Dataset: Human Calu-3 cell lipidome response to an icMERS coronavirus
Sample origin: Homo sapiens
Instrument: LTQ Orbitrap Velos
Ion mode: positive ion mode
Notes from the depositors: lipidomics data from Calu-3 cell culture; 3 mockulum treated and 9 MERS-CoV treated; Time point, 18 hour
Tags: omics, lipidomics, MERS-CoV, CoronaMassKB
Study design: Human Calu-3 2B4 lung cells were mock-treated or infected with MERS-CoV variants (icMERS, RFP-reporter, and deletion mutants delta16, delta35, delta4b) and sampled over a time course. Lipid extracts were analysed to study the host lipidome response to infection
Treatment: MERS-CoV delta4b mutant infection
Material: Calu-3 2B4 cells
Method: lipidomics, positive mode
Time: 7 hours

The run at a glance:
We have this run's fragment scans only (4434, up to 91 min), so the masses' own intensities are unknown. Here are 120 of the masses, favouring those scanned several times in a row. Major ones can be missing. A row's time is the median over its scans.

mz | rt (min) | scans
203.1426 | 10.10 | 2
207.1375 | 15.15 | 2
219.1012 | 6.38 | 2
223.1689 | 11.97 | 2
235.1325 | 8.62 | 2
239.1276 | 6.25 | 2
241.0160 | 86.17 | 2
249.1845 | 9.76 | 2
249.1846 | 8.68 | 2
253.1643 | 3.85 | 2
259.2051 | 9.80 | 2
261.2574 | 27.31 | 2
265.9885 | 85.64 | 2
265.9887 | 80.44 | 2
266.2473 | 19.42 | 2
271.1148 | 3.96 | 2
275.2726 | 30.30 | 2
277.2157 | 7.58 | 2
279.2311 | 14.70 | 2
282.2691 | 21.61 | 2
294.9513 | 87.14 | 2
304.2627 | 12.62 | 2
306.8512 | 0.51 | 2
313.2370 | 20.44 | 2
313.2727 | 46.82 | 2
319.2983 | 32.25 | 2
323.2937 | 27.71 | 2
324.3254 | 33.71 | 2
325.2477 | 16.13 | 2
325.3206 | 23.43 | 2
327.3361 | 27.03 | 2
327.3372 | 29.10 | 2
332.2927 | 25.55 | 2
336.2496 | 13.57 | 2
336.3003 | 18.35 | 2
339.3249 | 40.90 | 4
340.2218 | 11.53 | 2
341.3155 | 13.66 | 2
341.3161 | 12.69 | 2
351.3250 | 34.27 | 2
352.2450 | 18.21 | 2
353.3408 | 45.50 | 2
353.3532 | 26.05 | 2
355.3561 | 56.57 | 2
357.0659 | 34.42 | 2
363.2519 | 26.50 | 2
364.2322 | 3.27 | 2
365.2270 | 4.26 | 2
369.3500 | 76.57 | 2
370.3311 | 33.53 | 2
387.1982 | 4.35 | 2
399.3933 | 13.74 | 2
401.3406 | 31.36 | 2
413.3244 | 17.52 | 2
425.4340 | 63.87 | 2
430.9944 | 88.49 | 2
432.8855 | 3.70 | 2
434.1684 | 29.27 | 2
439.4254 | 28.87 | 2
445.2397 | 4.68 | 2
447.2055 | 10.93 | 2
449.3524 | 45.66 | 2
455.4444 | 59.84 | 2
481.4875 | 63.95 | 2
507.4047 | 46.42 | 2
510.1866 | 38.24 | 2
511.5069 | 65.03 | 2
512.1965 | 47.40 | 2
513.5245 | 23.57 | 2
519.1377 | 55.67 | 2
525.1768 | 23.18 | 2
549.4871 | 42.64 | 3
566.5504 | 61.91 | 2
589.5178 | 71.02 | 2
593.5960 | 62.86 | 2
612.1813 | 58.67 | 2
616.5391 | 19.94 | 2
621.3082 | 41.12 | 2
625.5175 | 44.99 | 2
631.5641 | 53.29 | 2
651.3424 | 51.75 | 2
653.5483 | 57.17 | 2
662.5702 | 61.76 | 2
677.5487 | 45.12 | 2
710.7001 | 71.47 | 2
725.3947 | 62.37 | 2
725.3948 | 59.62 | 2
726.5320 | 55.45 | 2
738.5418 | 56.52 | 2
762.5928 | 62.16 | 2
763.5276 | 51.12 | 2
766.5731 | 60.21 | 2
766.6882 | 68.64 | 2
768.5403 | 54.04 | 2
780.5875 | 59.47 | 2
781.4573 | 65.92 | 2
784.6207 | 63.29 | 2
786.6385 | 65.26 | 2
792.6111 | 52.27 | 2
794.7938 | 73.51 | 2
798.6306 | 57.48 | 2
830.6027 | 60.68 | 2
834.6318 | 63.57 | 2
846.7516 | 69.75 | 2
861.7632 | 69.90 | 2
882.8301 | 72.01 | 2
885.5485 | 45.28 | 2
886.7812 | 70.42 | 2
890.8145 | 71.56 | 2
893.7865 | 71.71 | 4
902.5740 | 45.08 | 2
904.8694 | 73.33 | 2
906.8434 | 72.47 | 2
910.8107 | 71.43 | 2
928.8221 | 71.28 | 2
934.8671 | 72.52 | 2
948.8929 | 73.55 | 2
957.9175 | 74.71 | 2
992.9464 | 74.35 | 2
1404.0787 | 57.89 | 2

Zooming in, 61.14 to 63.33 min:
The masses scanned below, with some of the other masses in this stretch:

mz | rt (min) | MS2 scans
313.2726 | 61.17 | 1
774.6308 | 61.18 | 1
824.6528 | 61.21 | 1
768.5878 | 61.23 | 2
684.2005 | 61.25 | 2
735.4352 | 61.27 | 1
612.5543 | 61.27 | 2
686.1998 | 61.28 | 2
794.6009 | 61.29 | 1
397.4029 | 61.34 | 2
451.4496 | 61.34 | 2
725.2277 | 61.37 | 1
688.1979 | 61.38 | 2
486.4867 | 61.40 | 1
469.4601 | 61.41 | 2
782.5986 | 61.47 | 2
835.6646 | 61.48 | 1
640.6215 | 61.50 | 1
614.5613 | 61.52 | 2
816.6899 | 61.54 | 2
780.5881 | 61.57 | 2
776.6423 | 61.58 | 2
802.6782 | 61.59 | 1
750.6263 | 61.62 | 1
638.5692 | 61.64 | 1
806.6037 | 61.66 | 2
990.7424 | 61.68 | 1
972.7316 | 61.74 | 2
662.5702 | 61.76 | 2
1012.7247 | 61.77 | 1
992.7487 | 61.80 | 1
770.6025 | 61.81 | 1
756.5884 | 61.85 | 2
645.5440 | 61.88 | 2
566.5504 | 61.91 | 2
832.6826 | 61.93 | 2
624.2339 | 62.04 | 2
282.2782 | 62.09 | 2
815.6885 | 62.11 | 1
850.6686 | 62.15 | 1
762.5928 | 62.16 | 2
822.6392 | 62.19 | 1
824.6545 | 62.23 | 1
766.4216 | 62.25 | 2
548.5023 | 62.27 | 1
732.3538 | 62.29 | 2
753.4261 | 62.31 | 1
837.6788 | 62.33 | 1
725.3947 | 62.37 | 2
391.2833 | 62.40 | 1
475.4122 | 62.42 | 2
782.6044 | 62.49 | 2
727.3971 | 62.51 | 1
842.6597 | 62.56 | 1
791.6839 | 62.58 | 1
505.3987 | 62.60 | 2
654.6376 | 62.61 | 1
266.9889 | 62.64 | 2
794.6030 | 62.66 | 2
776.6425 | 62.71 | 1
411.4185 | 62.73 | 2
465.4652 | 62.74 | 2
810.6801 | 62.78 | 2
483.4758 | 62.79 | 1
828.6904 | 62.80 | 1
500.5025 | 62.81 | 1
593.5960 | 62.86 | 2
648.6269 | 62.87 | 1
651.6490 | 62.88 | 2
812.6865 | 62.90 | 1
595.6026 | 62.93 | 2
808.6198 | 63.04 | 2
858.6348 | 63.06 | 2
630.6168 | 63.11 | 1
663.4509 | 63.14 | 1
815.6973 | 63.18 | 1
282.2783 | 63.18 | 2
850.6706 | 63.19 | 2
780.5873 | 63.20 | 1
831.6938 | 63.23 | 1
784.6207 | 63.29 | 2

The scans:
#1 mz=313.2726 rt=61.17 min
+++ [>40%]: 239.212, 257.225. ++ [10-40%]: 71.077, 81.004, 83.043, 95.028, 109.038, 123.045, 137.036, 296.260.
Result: Best ion formula, uncertain: C19H37O3+.

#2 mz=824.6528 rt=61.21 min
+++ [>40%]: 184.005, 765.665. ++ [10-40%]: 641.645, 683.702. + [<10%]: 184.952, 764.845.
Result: Best ion formula, uncertain: C48H91NO7P+. A better scan would help confirm this. Some main peaks are unassigned, so the spectrum may be mixed.

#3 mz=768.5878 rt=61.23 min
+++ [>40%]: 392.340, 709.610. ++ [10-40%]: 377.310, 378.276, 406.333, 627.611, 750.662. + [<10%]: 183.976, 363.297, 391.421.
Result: Best ion formula, uncertain: C44H83NO7P+.

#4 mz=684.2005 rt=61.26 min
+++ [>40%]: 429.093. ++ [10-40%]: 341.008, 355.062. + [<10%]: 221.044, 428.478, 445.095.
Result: Reads as siloxane background ion. A better scan would help confirm this. (p = 0.93)

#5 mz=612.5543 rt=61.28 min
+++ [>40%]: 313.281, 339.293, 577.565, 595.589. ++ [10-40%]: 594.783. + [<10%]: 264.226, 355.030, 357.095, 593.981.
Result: Best ion formula, uncertain: C37H74NO5+. Some main peaks are unassigned, so the spectrum may be mixed.

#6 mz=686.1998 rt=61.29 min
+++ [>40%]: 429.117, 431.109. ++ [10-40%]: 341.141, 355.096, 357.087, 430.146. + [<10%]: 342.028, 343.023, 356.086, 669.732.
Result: Reads as siloxane background ion. A better scan would help confirm this. (p = 0.93)

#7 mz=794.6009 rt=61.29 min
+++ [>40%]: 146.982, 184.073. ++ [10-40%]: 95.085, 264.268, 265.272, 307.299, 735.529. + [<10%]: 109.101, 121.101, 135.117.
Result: A weak lead: PC O-36:2, C44H86NO7P, [M+Na]+. (p = 0.64).
Peak formulas, by exact mass: 95.085: C7H11+; 109.101: C8H13+; 121.101: C9H13+; 135.117: C10H15+; 146.982: C2H5NaO4P+; 264.268: C18H34N+; 307.299: C21H39O+; 735.529: C41H77NaO7P+ (C3H9N lost)

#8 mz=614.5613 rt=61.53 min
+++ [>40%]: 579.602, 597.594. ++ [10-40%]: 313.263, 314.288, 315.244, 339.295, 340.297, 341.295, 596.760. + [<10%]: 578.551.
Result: Reads as inorganic or metal-containing ion. (p = 0.80)

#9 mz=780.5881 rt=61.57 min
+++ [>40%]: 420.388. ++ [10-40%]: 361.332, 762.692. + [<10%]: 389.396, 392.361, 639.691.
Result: The ion is C45H83NO7P+. (p = 0.93). Class: Glycerophospholipids. A better scan would help confirm this.
Peak formulas, by exact mass: 361.332: C21H45O4+

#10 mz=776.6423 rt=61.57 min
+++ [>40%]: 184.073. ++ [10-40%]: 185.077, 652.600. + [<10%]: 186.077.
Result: A weak lead: PC O-36:1, C44H88NO7P, [M+H]+. The selected precursor is its M+2 isotope peak. (p = 0.58)

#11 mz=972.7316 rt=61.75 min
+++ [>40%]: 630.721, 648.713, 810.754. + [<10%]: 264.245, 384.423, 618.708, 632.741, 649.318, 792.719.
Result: The ion is C54H102NO13+. (p = 0.98). Class: Sphingolipids. A better scan would help confirm this.
Peak formulas, by exact mass: 810.754: C50H100NO6+

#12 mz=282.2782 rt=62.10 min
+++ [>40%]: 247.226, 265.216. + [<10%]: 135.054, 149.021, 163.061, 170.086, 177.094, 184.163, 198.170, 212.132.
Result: Best ion formula, uncertain: C18H36NO+. Some main peaks are unassigned, so the spectrum may be mixed.

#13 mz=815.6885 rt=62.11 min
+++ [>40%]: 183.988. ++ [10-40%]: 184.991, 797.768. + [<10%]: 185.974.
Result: Best ion formula, uncertain: C47H94N2O6P+. The selected precursor is its M+2 isotope peak.

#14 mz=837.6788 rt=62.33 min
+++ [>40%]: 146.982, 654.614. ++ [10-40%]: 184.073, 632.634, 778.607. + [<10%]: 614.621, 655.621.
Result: Probably SM 42:1;O2, C47H95N2O6P, as [M+Na]+. (p = 0.80).
Peak formulas, by exact mass: 146.982: C2H5NaO4P+; 632.634: C42H82NO2+; 654.614: C42H81NNaO2+; 778.607: C44H86NNaO6P+ (C3H9N lost)

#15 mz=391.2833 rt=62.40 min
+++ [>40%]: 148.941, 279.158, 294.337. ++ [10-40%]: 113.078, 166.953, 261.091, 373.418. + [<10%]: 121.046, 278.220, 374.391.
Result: Ion C24H39O4+, likely [M+H]+ of C24H38O4; structure open. Some main peaks are unassigned, so the spectrum may be mixed.

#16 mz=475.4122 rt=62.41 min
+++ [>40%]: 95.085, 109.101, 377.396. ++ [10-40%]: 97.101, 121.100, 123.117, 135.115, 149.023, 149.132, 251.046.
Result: Best ion formula, uncertain: C31H55O3+. A better scan would help confirm this.

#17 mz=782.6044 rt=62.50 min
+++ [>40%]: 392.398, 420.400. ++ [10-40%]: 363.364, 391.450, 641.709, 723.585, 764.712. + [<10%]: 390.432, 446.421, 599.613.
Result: Best ion formula, uncertain: C45H85NO7P+.

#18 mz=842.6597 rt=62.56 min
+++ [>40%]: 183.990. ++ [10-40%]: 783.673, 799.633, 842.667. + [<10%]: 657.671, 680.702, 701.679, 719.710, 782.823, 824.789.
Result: Best ion formula, uncertain: C48H93NO8P+. A better scan would help confirm this.

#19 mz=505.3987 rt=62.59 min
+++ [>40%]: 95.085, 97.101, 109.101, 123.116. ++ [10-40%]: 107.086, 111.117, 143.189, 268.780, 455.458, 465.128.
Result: Best ion formula, uncertain: C30H53N2O4+. (p = 0.71).
Chance of each structure: CC(=O)OC1CCC2(C)C3CCC4(C)C(C(C)CCCC(C)C)CCC4C3CC3C(=O)ONC32C1 as [M+NH4]+ (0.09); bis(3-cyclohexyl-3-pentylazetidin-1-yl), CCCCCC1(C2CCCCC2)CN(OC(=O)C(=O)ON2CC(CCCCC)(C3CCCCC3)C2)C1 as [M+H]+ (0.04); not listed (0.87)
Peak formulas, by exact mass: 95.085: C7H11+; 97.101: C7H13+; 109.101: C8H13+; 111.117: C8H15+; 123.116: C9H15+

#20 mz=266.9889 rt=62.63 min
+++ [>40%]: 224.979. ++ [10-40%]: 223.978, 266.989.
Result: Reads as inorganic or metal-containing ion. (p = 0.80)

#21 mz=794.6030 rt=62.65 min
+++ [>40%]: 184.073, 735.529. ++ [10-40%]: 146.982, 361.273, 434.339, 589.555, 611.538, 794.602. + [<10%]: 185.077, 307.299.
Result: Probably PC O-38:5, C46H84NO7P, as [M+H]+. (p = 0.88).
Peak formulas, by exact mass: 184.073: C5H15NO4P+; 307.299: C21H39O+; 361.273: C23H37O3+; 434.339: C23H49NO4P+; 589.555: C39H73O3+; 611.538: C41H71O3+; 735.529: C43H76O7P+ (C3H9N lost); 794.602: precursor

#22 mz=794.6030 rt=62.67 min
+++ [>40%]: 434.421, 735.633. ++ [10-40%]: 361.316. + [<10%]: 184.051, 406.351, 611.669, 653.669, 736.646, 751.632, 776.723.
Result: The ion is C46H85NO7P+. A better scan would help confirm this.

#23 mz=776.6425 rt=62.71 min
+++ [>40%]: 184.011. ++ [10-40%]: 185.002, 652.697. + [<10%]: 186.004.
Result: Best ion formula, uncertain: C44H89NO7P+. The selected precursor is its M+2 isotope peak.

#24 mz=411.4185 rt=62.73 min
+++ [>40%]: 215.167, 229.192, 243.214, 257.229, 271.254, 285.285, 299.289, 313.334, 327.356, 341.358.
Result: Best ion formula, uncertain: C27H55O2+. A better scan would help confirm this. Some main peaks are unassigned, so the spectrum may be mixed.

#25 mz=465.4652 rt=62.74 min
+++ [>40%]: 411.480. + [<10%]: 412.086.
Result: Best ion formula, uncertain: C31H61O2+. This ion alone may not settle the call. Some main peaks are unassigned, so the spectrum may be mixed.

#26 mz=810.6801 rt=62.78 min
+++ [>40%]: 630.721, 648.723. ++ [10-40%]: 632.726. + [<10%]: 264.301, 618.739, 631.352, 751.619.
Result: The ion is C48H92NO8+. A better scan would help confirm this. Some main peaks are unassigned, so the spectrum may be mixed.

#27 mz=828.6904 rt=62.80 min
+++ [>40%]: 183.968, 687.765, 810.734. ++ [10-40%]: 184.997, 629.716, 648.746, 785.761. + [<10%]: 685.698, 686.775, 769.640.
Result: Best ion formula, uncertain: C48H94NO9+. A better scan would help confirm this. Some main peaks are unassigned, so the spectrum may be mixed.

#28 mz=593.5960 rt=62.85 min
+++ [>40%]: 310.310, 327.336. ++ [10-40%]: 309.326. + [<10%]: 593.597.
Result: Likely CCCCCCCCCCCCCCCCCC(=O)NCCNC(=O)CCCCCCCCCCCCCCCCC or a close isomer (C38H76N2O2, [M+H]+). (p = 0.75). Class: Fatty Acyls.
Peak formulas, by exact mass: 309.326: C20H41N2+; 310.310: C20H40NO+; 327.336: C20H43N2O+; 593.597: precursor

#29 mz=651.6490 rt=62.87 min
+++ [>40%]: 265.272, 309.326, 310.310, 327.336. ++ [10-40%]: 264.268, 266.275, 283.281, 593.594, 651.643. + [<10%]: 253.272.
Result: Reads as inorganic or metal-containing ion. A better scan would help confirm this. (p = 0.78)

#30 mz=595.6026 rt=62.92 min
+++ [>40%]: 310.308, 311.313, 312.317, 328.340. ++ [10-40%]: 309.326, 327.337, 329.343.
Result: Best ion formula, uncertain: C38H77N2O2+. The selected precursor is its M+2 isotope peak.

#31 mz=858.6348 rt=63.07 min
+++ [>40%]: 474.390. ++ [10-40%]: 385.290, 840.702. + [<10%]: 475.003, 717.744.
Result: The ion is C51H89NO7P+. A better scan would help confirm this.

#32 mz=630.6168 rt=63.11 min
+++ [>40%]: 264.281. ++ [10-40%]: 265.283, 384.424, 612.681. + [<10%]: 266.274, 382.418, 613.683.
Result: A weak lead: Cer 42:2;O2, C42H81NO3, [M+H-H2O]+. A better scan would help confirm this. (p = 0.68)

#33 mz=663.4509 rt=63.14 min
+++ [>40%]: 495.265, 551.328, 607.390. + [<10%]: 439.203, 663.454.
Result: Likely Tris(2,4-di-tert-butylphenyl)phosphate, CC(C)(C)c1ccc(OP(=O)(Oc2ccc(C(C)(C)C)cc2C(C)(C)C)Oc2ccc(C(C)(C)C)cc2C(C)(C)C)c(C(C)(C)C)c1 or a close isomer (C42H63O4P, [M+H]+). (p = 0.75). Class: Organic phosphoric acids and derivatives.
Chance of each structure for C42H63O4P [M+H]+: Tris(2,4-di-tert-butylphenyl)phosphate, CC(C)(C)c1ccc(OP(=O)(Oc2ccc(C(C)(C)C)cc2C(C)(C)C)Oc2ccc(C(C)(C)C)cc2C(C)(C)C)c(C(C)(C)C)c1 (0.40); tris(3,5-ditert-butylphenyl) phosphate, CC(C)(C)c1cc(OP(=O)(Oc2cc(C(C)(C)C)cc(C(C)(C)C)c2)Oc2cc(C(C)(C)C)cc(C(C)(C)C)c2)cc(C(C)(C)C)c1 (0.04); not listed (0.56)
Peak formulas, by exact mass: 439.203: C26H32O4P+; 495.265: C30H40O4P+; 551.328: C34H48O4P+; 607.390: C38H56O4P+ (C4H8 lost); 663.454: precursor

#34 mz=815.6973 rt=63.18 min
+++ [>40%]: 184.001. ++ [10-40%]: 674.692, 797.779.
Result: A weak lead: SM 42:1;O2, C47H95N2O6P, [M+H]+. (p = 0.62).
Peak formulas, by exact mass: 184.001: C3H7NO6P+

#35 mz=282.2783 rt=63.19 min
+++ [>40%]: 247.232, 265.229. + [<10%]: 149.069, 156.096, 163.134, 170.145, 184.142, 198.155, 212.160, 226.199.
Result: Best ion formula, uncertain: C18H36NO+. Some main peaks are unassigned, so the spectrum may be mixed.

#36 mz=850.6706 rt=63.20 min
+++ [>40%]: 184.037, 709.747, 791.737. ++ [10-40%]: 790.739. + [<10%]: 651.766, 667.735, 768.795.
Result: Best ion formula, uncertain: C50H93NO7P+. A better scan would help confirm this.

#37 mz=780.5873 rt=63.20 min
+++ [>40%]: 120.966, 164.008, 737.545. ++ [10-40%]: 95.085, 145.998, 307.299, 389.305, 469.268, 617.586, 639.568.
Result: Mass differences fit C2H8NO4P to 639.568. By mass alone: 95.085 C7H11+. Formula: undetermined. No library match.

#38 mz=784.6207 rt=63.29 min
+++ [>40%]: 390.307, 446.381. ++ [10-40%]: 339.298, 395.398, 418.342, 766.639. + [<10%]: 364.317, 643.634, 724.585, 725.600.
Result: The ion is C45H87NO7P+. A better scan would help confirm this.

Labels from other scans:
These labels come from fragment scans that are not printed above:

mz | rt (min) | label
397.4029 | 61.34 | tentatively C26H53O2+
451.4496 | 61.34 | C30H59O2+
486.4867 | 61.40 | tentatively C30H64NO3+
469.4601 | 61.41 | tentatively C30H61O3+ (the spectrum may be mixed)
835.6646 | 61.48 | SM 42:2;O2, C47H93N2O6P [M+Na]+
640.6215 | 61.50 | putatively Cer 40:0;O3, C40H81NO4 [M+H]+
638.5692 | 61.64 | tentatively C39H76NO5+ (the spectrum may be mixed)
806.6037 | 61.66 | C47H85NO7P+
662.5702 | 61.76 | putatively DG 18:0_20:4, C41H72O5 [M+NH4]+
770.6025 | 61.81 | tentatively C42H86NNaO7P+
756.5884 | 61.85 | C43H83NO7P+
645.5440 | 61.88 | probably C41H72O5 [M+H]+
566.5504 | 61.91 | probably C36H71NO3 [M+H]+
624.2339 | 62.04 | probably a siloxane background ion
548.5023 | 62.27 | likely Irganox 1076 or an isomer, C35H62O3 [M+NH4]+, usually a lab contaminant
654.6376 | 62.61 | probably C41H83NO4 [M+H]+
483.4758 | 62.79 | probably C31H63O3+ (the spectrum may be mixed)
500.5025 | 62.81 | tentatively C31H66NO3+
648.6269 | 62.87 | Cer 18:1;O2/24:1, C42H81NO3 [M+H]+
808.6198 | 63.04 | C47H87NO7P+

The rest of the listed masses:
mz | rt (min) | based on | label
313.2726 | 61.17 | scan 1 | tentatively C19H37O3+
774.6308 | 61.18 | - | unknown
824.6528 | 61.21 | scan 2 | tentatively C48H91NO7P+ (the spectrum may be mixed)
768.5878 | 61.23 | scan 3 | tentatively C44H83NO7P+
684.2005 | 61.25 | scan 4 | probably a siloxane background ion
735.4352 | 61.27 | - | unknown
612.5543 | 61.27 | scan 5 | tentatively C37H74NO5+ (the spectrum may be mixed)
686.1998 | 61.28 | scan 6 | probably a siloxane background ion
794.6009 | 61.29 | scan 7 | tentatively PC O-36:2, C44H86NO7P [M+Na]+
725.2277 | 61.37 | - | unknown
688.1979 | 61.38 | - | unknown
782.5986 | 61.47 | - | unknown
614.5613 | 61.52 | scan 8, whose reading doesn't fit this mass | unknown
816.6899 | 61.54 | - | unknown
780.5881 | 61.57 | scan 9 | probably C45H83NO7P+
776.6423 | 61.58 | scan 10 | perhaps an isotope peak of C44H89NO7P+
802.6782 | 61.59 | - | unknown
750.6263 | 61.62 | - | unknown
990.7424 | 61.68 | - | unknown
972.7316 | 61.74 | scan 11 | probably C54H102NO13+
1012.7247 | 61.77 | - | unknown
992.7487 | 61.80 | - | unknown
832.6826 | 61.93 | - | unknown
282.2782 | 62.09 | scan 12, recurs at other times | tentatively C18H36NO+ (the spectrum may be mixed) (perhaps background, or a peak's tail)
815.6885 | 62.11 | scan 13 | perhaps an isotope peak of C47H94N2O6P+
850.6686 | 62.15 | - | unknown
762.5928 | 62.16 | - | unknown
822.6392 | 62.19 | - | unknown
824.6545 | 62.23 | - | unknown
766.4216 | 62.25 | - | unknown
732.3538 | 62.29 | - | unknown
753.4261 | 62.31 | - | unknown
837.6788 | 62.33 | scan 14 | likely SM 42:1;O2, C47H95N2O6P [M+Na]+
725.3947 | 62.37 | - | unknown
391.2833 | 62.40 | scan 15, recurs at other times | probably C24H38O4 [M+H]+ (the spectrum may be mixed) (perhaps background, or a peak's tail)
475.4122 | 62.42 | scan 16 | tentatively C31H55O3+
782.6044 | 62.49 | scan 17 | tentatively C45H85NO7P+
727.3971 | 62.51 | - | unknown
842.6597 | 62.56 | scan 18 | tentatively C48H93NO8P+
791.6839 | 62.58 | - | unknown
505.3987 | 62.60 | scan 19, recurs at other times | tentatively C30H53N2O4+ (perhaps background, or a peak's tail)
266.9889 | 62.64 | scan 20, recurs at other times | probably an inorganic or metal-containing ion (perhaps background, or a peak's tail)
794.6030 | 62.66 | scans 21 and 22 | likely PC O-38:5, C46H84NO7P [M+H]+
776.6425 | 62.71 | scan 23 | perhaps an isotope peak of C44H89NO7P+
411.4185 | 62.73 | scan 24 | tentatively C27H55O2+ (the spectrum may be mixed)
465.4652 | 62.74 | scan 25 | tentatively C31H61O2+ (the spectrum may be mixed)
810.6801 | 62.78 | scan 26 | probably C48H92NO8+ (the spectrum may be mixed)
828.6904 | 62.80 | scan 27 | tentatively C48H94NO9+ (the spectrum may be mixed)
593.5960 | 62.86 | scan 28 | likely CCCCCCCCCCCCCCCCCC(=O)NCCNC(=O)CCCCCCCCCCCCCCCCC or an isomer, C38H76N2O2 [M+H]+, usually a lab contaminant
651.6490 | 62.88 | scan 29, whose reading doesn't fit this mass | unknown
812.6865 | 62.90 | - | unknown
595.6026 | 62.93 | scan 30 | perhaps an isotope peak of C38H77N2O2+
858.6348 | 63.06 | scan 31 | probably C51H89NO7P+
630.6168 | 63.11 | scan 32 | tentatively Cer 42:2;O2, C42H81NO3 [M+H-H2O]+
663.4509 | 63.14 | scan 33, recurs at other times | likely Tris(2,4-di-tert-butylphenyl)phosphate or an isomer, C42H63O4P [M+H]+, usually a lab contaminant (perhaps background, or a peak's tail)
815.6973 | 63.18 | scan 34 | tentatively SM 42:1;O2, C47H95N2O6P [M+H]+
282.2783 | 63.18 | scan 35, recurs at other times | tentatively C18H36NO+ (the spectrum may be mixed) (perhaps background, or a peak's tail)
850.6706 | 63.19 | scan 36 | tentatively C50H93NO7P+
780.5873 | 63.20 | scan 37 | unknown
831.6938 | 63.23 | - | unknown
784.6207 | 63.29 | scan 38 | probably C45H87NO7P+